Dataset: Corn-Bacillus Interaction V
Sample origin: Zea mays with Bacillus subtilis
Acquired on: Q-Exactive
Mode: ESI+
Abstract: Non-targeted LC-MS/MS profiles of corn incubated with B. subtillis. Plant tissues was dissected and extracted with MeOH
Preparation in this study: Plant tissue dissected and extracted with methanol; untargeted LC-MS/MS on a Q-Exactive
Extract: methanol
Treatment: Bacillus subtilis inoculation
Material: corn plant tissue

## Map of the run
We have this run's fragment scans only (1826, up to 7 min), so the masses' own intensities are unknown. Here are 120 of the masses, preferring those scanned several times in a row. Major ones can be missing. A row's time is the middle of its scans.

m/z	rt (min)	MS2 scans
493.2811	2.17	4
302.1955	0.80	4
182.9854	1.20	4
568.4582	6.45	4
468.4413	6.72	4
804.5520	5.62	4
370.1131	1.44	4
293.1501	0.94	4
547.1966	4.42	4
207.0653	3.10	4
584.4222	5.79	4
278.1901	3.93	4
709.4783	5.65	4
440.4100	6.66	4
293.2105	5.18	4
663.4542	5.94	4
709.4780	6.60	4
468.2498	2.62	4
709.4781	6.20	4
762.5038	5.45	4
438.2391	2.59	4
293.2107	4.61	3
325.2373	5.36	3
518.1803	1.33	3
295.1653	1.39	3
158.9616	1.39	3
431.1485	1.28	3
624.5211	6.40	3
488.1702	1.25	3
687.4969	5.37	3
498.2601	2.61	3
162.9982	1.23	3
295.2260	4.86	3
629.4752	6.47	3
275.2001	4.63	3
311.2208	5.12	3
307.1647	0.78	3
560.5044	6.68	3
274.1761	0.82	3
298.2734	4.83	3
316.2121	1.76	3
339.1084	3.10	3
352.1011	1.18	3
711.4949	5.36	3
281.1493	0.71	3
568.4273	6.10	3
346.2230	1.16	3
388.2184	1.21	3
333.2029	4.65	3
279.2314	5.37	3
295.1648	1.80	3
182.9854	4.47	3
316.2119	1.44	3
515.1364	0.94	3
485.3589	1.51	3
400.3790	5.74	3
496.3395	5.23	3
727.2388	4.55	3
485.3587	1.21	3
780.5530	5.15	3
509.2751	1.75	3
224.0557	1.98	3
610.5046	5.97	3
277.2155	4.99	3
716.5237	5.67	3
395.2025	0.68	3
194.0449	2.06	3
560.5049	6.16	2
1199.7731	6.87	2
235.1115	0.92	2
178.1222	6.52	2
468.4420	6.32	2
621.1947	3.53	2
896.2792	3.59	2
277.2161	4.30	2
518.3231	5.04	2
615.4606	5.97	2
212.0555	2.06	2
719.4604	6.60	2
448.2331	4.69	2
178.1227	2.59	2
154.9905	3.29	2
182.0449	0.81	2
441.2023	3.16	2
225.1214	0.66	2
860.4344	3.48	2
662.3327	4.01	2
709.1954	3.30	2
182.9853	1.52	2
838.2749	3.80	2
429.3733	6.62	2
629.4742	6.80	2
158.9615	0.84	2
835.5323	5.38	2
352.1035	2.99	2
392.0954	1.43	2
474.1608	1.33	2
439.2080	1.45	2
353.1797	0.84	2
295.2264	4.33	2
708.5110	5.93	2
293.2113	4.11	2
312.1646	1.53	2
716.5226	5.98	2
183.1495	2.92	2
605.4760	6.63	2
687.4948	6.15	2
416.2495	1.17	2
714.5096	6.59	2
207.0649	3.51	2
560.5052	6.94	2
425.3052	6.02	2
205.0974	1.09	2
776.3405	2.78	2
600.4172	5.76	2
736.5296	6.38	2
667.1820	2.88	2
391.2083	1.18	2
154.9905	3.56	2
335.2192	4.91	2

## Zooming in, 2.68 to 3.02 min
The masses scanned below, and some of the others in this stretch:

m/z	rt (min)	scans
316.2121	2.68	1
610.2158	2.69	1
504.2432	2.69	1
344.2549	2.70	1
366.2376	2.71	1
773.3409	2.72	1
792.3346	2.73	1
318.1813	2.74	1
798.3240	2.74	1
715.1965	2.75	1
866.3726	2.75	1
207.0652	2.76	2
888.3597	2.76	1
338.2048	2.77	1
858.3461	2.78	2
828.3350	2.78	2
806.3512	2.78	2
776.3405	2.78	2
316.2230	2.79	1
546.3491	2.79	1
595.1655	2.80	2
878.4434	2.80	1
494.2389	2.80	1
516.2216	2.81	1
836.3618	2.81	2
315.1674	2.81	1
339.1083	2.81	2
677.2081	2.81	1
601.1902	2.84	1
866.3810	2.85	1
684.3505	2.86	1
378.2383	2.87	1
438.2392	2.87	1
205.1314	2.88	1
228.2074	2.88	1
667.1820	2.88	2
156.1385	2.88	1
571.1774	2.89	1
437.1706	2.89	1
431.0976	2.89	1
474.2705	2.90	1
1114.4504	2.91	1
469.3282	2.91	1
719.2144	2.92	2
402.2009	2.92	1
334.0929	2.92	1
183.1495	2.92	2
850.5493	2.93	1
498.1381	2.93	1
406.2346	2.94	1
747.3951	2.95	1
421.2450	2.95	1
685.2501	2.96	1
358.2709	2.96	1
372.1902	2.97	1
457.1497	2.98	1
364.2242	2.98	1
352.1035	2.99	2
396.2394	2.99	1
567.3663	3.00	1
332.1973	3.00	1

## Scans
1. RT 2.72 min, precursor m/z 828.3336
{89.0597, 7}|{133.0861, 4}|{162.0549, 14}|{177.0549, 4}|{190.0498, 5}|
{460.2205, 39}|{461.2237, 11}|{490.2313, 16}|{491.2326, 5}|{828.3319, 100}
Ion C42H51N3NaO13+, likely [M+Na]+ of C42H51N3O13; structure open. This ion alone may not settle the call. Estimated probability 0.73.

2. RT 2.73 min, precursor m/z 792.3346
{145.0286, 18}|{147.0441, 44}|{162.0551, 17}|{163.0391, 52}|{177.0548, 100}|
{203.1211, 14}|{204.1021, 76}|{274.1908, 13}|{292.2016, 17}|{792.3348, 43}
Ion C41H50N3O13+, likely [M+H]+ of C41H49N3O13; structure open. Estimated probability 0.80.

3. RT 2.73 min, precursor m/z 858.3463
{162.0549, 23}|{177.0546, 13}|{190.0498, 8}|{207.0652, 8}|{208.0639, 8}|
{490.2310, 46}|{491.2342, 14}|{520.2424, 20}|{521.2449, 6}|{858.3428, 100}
Ion formula probably C43H53N3NaO14+. This ion alone may not settle the call. Estimated probability 0.67.

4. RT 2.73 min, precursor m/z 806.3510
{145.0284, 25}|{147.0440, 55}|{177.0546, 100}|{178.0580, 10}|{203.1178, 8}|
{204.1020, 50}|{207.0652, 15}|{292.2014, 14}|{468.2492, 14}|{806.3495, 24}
Elutes with scan 1, and together they fit one molecule, C42H51N3O13, as [M+Na]+ there and [M+H]+ here. That would make the ion C42H52N3O13+.

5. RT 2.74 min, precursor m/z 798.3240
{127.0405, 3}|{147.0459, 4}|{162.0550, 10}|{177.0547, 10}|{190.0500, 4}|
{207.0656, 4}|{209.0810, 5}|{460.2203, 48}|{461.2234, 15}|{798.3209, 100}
Ion C41H49N3NaO12+, likely [M+Na]+ of C41H49N3O12; structure open. This ion alone may not settle the call. Estimated probability 0.82.

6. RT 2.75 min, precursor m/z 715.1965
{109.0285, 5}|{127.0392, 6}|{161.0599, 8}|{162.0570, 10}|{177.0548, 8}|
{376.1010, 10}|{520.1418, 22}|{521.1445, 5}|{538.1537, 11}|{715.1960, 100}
Low-mass fragments fit 127.0392 C6H7O3+. No formula scored well. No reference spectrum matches.

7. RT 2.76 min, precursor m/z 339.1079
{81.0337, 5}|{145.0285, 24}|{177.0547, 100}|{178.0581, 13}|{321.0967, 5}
Mass differences fit C6H10O5 to 177.0547. [M+H-H2O]+ of C16H20O9; a weak lead is HY-N2723, COc1cc(C=CC(=O)OCC2OC(O)C(O)C(O)C2O)ccc1O or something close to it. Estimated probability 0.51. Class: Cinnamic acids and derivatives.
Structure candidates for C16H20O9 [M+H-H2O]+, most likely first: 0.19 HY-N2723, COc1cc(C=CC(=O)OCC2OC(O)C(O)C(O)C2O)ccc1O; 0.14 Feruloyl Hexoside, COc1cc(C=CC(=O)OC2OC(CO)C(O)C(O)C2O)ccc1O; 0.67 other

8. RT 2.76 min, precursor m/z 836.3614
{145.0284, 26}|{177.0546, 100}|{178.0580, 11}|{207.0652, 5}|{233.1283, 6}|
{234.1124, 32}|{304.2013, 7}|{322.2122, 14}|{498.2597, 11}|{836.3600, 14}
Ion C43H54N3O14+, likely [M+H]+ of C43H53N3O14; structure open. Estimated probability 0.81.

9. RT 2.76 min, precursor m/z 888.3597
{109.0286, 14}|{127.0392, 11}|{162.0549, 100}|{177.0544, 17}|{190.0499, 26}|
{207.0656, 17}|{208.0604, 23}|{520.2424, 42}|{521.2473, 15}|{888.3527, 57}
Low-mass fragments fit 127.0392 C6H7O3+, 109.0286 C6H5O2+. No formula scored well. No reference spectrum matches.

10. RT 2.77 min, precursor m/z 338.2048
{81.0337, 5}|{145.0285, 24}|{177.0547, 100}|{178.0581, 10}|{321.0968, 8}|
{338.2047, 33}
Ion C15H29N3NaO4+, likely [M+Na]+ of C15H29N3O4; structure open. This ion alone may not settle the call. Estimated probability 0.89.

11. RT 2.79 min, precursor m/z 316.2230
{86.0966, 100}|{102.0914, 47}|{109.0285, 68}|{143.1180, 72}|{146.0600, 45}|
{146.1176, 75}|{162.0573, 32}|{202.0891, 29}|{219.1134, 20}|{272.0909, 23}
Appears at about the same time as scan 10, and together they fit one molecule, C15H29N3O4, as [M+Na]+ there and [M+H]+ here. Without that clue: Low-mass fragments fit 143.1180 C7H15N2O+, 109.0285 C6H5O2+, 86.0966 C5H12N+. Commonly read as 86.0966 (leucine or isoleucine immonium), though other structures fit. Candidate ion formulas, none certain: C15H30N3O4+, score 0.30. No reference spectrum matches.

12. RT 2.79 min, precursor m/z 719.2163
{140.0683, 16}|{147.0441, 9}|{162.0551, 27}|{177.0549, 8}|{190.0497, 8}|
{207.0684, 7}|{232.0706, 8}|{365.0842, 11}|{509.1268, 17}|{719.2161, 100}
No formula scored well. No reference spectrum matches.

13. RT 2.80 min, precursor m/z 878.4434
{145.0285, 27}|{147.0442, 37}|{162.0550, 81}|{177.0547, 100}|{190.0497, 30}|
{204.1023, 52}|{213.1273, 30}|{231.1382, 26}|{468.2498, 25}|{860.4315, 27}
Mass differences fit H2O to 860.4315. No formula scored well. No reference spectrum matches.

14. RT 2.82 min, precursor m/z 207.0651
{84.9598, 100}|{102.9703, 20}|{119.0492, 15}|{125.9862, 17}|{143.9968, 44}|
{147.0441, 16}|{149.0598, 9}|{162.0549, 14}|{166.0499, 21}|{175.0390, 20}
Likely calcium adduct ion: CaC5H15N2O4+. Estimated probability 0.87.

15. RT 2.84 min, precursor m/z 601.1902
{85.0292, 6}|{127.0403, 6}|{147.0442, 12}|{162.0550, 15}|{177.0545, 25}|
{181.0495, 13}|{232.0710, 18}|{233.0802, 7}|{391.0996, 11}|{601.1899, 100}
Low-mass fragments fit 85.0292 C4H5O2+. No formula scored well. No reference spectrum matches.

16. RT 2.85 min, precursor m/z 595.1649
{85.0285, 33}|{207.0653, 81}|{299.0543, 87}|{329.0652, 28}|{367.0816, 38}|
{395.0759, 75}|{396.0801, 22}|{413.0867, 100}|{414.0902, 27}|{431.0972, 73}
The ion is C27H31O15+. This scan alone may not settle the call. Estimated probability 0.95.

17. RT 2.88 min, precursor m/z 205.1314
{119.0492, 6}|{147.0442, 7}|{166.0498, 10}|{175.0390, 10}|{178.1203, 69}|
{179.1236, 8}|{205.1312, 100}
Mass differences fit HCN to 178.1203. Ion formula probably C10H18N2NaO+. Estimated probability 0.64.

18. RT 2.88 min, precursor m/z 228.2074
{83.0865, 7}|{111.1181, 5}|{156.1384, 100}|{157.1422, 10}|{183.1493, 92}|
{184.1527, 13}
Mass differences fit C2H7N to 183.1493. Ion formula probably C12H26N3O+. This scan alone may not settle the call. Estimated probability 0.84.

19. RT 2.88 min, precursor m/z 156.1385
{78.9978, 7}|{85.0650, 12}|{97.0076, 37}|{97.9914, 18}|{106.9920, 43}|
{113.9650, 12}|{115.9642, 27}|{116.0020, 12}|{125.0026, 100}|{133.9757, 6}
The ion is C9H18NO+. Possibly formed in the source. Some main peaks are unassigned, so the spectrum may be mixed.

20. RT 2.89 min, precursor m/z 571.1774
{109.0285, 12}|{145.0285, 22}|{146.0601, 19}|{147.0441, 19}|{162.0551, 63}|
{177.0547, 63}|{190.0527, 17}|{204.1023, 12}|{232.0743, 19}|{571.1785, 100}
No formula scored well. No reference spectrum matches.

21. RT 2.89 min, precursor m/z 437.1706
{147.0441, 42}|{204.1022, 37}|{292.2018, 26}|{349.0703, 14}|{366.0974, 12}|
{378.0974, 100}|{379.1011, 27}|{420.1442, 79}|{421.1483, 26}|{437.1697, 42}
Mass differences fit NH3 to 420.1442, C3H9N to 378.0974. Candidate ion formulas, none certain: C24H25N2O6+, score 0.90. If C24H25N2O6+: peaks explained: 420.1442 C24H22NO6+, 378.0974 C21H16NO6+, 147.0441 C9H7O2+. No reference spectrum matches.

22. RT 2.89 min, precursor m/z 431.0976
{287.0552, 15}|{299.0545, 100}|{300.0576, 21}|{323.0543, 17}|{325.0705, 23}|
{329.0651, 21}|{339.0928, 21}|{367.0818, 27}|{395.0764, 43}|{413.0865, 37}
Mass differences fit H2O to 413.0865, 2 H2O to 395.0764, CH2O2 + H2O to 367.0818, C5H8O4 to 299.0545. Candidate ion formulas, none certain: C15H20N4O9P+, score 0.18. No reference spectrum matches.

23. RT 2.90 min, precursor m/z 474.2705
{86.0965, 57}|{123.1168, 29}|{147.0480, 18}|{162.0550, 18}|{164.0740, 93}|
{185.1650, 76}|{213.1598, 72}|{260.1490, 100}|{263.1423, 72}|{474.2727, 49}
The ion is C23H40NO9+. This scan alone may not settle the call. Some main peaks are unassigned, so the spectrum may be mixed.

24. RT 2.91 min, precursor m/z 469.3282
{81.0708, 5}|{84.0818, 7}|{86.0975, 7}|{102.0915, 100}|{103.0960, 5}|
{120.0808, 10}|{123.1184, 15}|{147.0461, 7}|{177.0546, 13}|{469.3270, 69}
Low-mass fragments fit 120.0808 C8H10N+, 102.0915 C5H12NO+, 81.0708 C6H9+. No formula scored well. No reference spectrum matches.

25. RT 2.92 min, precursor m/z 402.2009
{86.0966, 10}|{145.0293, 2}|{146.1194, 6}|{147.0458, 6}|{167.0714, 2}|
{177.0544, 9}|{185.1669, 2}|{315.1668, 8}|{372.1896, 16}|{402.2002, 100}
Mass differences fit CH2O to 372.1896. Ion C19H29N3NaO5+, likely [M+Na]+ of C19H29N3O5; structure open. This ion alone may not settle the call. Estimated probability 0.88.

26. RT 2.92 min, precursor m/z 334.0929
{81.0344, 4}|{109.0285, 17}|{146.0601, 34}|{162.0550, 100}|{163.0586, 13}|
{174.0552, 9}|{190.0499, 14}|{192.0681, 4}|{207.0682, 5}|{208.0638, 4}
Fragment formulas: 190.0499 C10H8NO3+, 174.0552 C10H8NO2+, 162.0550 C9H8NO2+, 146.0601 C9H8NO+, 109.0285 C6H5O2+, 81.0344 C5H5O+. Ion formula probably C16H16NO7+. Estimated probability 0.64.

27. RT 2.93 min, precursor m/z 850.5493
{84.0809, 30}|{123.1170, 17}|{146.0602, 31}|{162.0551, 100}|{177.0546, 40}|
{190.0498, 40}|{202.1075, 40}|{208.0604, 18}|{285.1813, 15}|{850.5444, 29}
Low-mass fragments fit 123.1170 C9H15+, 84.0809 C5H10N+. Commonly read as 84.0809 (lysine or pipecolate immonium), though other structures fit. No formula scored well. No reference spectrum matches.

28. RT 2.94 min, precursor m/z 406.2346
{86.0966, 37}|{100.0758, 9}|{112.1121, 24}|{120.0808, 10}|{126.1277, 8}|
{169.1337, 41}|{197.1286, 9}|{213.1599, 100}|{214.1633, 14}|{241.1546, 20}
Assigned product ions: 241.1546 C12H21N2O3+, 213.1599 C11H21N2O2+, 169.1337 C9H17N2O+, 120.0808 C8H10N+, 112.1121 C7H14N+, 86.0966 C5H12N+. Ion formula probably C21H32N3O5+. Estimated probability 0.71.

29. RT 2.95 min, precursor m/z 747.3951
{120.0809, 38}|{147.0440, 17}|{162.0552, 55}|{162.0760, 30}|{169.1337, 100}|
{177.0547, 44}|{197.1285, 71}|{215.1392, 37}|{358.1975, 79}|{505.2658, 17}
Low-mass fragments fit 120.0809 C8H10N+. Commonly read as 120.0809 (phenylalanine immonium), though other structures fit. No formula scored well. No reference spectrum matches.

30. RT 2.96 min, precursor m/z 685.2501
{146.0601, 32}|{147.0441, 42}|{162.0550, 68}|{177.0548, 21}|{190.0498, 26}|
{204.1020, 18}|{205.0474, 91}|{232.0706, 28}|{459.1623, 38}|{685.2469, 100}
No formula scored well. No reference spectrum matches.

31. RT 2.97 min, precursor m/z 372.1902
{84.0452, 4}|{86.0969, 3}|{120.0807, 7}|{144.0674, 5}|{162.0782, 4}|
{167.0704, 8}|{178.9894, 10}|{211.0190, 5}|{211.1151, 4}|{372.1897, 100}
Low-mass fragments fit 120.0807 C8H10N+, 86.0969 C5H12N+, 84.0452 C4H6NO+. Commonly read as 120.0807 (phenylalanine immonium), 86.0969 (leucine or isoleucine immonium), 84.0452 (glutamate or glutamine fragment), though other structures fit. No formula scored well. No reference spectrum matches.

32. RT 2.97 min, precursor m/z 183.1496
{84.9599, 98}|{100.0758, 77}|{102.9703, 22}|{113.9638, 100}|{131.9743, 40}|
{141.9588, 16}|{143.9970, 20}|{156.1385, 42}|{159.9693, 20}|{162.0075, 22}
Mass differences fit HCN to 156.1385. The ion is C10H19N2O+. This scan alone may not settle the call. Some main peaks are unassigned, so the spectrum may be mixed.

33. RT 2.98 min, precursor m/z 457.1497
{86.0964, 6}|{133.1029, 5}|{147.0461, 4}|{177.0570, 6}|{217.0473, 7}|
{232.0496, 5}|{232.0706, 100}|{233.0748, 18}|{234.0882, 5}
Ion C22H26NaO9+, likely [M+Na]+ of C22H26O9; structure open. This scan alone may not settle the call. Estimated probability 0.71.
Structure candidates for C22H26O9 [M+Na]+, most likely first: 0.09 COc1cc(C(=O)C(CO)Oc2c(OC)cc(C=CCO)cc2OC)cc(OC)c1O (in silico); 0.04 COc1cc(C(O)C(CO)Oc2c(OC)cc(C=CCO)cc2OC)cc2c1OCO2 (in silico); 0.87 other

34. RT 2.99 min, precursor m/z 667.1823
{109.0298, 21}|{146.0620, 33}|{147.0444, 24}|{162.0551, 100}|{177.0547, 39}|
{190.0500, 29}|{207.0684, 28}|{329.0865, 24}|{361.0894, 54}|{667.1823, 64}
No formula scored well. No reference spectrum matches.

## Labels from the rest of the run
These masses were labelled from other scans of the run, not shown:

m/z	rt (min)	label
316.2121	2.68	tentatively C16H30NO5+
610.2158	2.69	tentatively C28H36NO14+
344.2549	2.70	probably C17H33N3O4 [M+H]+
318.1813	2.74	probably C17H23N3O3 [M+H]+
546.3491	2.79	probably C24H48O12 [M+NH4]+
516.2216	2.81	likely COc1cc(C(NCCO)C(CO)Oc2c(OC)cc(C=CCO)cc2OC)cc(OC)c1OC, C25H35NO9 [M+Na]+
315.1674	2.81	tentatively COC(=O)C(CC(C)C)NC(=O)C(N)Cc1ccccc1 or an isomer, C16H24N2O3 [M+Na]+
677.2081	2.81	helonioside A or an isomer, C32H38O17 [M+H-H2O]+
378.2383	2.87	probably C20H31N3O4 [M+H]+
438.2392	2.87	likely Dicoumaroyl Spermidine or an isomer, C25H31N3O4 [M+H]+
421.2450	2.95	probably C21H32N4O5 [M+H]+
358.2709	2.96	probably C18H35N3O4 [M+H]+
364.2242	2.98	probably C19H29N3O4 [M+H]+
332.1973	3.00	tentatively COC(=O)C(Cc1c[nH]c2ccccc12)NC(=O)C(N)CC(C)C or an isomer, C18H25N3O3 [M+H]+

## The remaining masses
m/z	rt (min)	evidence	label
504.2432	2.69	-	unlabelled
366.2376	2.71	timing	probably [M+Na]+ of the molecule that gives 344.2549 (C17H33N3O4)
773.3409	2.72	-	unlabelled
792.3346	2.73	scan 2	probably C41H49N3O13 [M+H]+
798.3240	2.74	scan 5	probably C41H49N3O12 [M+Na]+
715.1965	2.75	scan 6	unlabelled
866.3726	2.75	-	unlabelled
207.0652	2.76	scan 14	probably a calcium adduct ion
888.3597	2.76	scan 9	unlabelled
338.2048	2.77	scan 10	probably C15H29N3O4 [M+Na]+
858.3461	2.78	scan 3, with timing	probably [M+Na]+ of the molecule that gives 836.3618 (C43H53N3O14)
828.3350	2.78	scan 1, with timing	probably [M+Na]+ of the molecule that gives 806.3512 (C42H51N3O13)
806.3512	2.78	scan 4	probably C42H51N3O13 [M+H]+
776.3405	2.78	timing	probably [M+H]+ of the molecule that gives 798.3240 (C41H49N3O12)
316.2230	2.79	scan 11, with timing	probably [M+H]+ of the molecule that gives 338.2048 (C15H29N3O4)
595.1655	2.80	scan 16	probably C27H31O15+
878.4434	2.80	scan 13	unlabelled
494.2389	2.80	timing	probably [M+H]+ of the molecule that gives 516.2216 (C25H35NO9)
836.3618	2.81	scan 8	probably C43H53N3O14 [M+H]+
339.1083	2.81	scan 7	tentatively HY-N2723 or an isomer, C16H20O9 [M+H-H2O]+
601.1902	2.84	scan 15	unlabelled
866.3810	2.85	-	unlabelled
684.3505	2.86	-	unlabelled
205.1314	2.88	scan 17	tentatively C10H18N2NaO+
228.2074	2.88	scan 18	tentatively C12H26N3O+
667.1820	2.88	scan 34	unlabelled
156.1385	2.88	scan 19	probably C9H18NO+ (the spectrum may be mixed)
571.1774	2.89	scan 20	unlabelled
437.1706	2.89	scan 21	unlabelled
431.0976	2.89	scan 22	unlabelled
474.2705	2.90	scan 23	probably C23H40NO9+ (the spectrum may be mixed)
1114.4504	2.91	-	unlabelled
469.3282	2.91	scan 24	unlabelled
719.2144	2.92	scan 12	unlabelled
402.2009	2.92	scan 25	probably C19H29N3O5 [M+Na]+
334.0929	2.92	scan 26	tentatively C16H16NO7+
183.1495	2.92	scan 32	probably C10H19N2O+ (the spectrum may be mixed)
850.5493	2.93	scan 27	unlabelled
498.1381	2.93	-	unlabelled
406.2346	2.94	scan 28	tentatively C21H32N3O5+
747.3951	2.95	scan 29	unlabelled
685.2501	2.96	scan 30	unlabelled
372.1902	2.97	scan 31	unlabelled
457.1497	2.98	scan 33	probably C22H26O9 [M+Na]+
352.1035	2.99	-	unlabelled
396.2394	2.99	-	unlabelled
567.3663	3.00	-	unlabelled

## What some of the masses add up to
- At 2.70 min, 2 masses probably come from one molecule, C17H33N3O4: 344.2549 [M+H]+ and 366.2376 [M+Na]+.
- At 2.74 min, 2 masses probably come from one molecule, C41H49N3O12: 798.3240 [M+Na]+ and 776.3405 [M+H]+.
- At 2.77 min, 2 masses probably come from one molecule, C15H29N3O4: 338.2048 [M+Na]+ and 316.2230 [M+H]+.
- At 2.78 min, 2 masses probably come from one molecule, C42H51N3O13: 806.3512 [M+H]+ and 828.3350 [M+Na]+.
- At 2.81 min, 2 masses probably come from one molecule, likely COc1cc(C(NCCO)C(CO)Oc2c(OC)cc(C=CCO)cc2OC)cc(OC)c1OC (C25H35NO9): 516.2216 [M+Na]+ and 494.2389 [M+H]+.
- At 2.81 min, 2 masses probably come from one molecule, C43H53N3O14: 836.3618 [M+H]+ and 858.3461 [M+Na]+.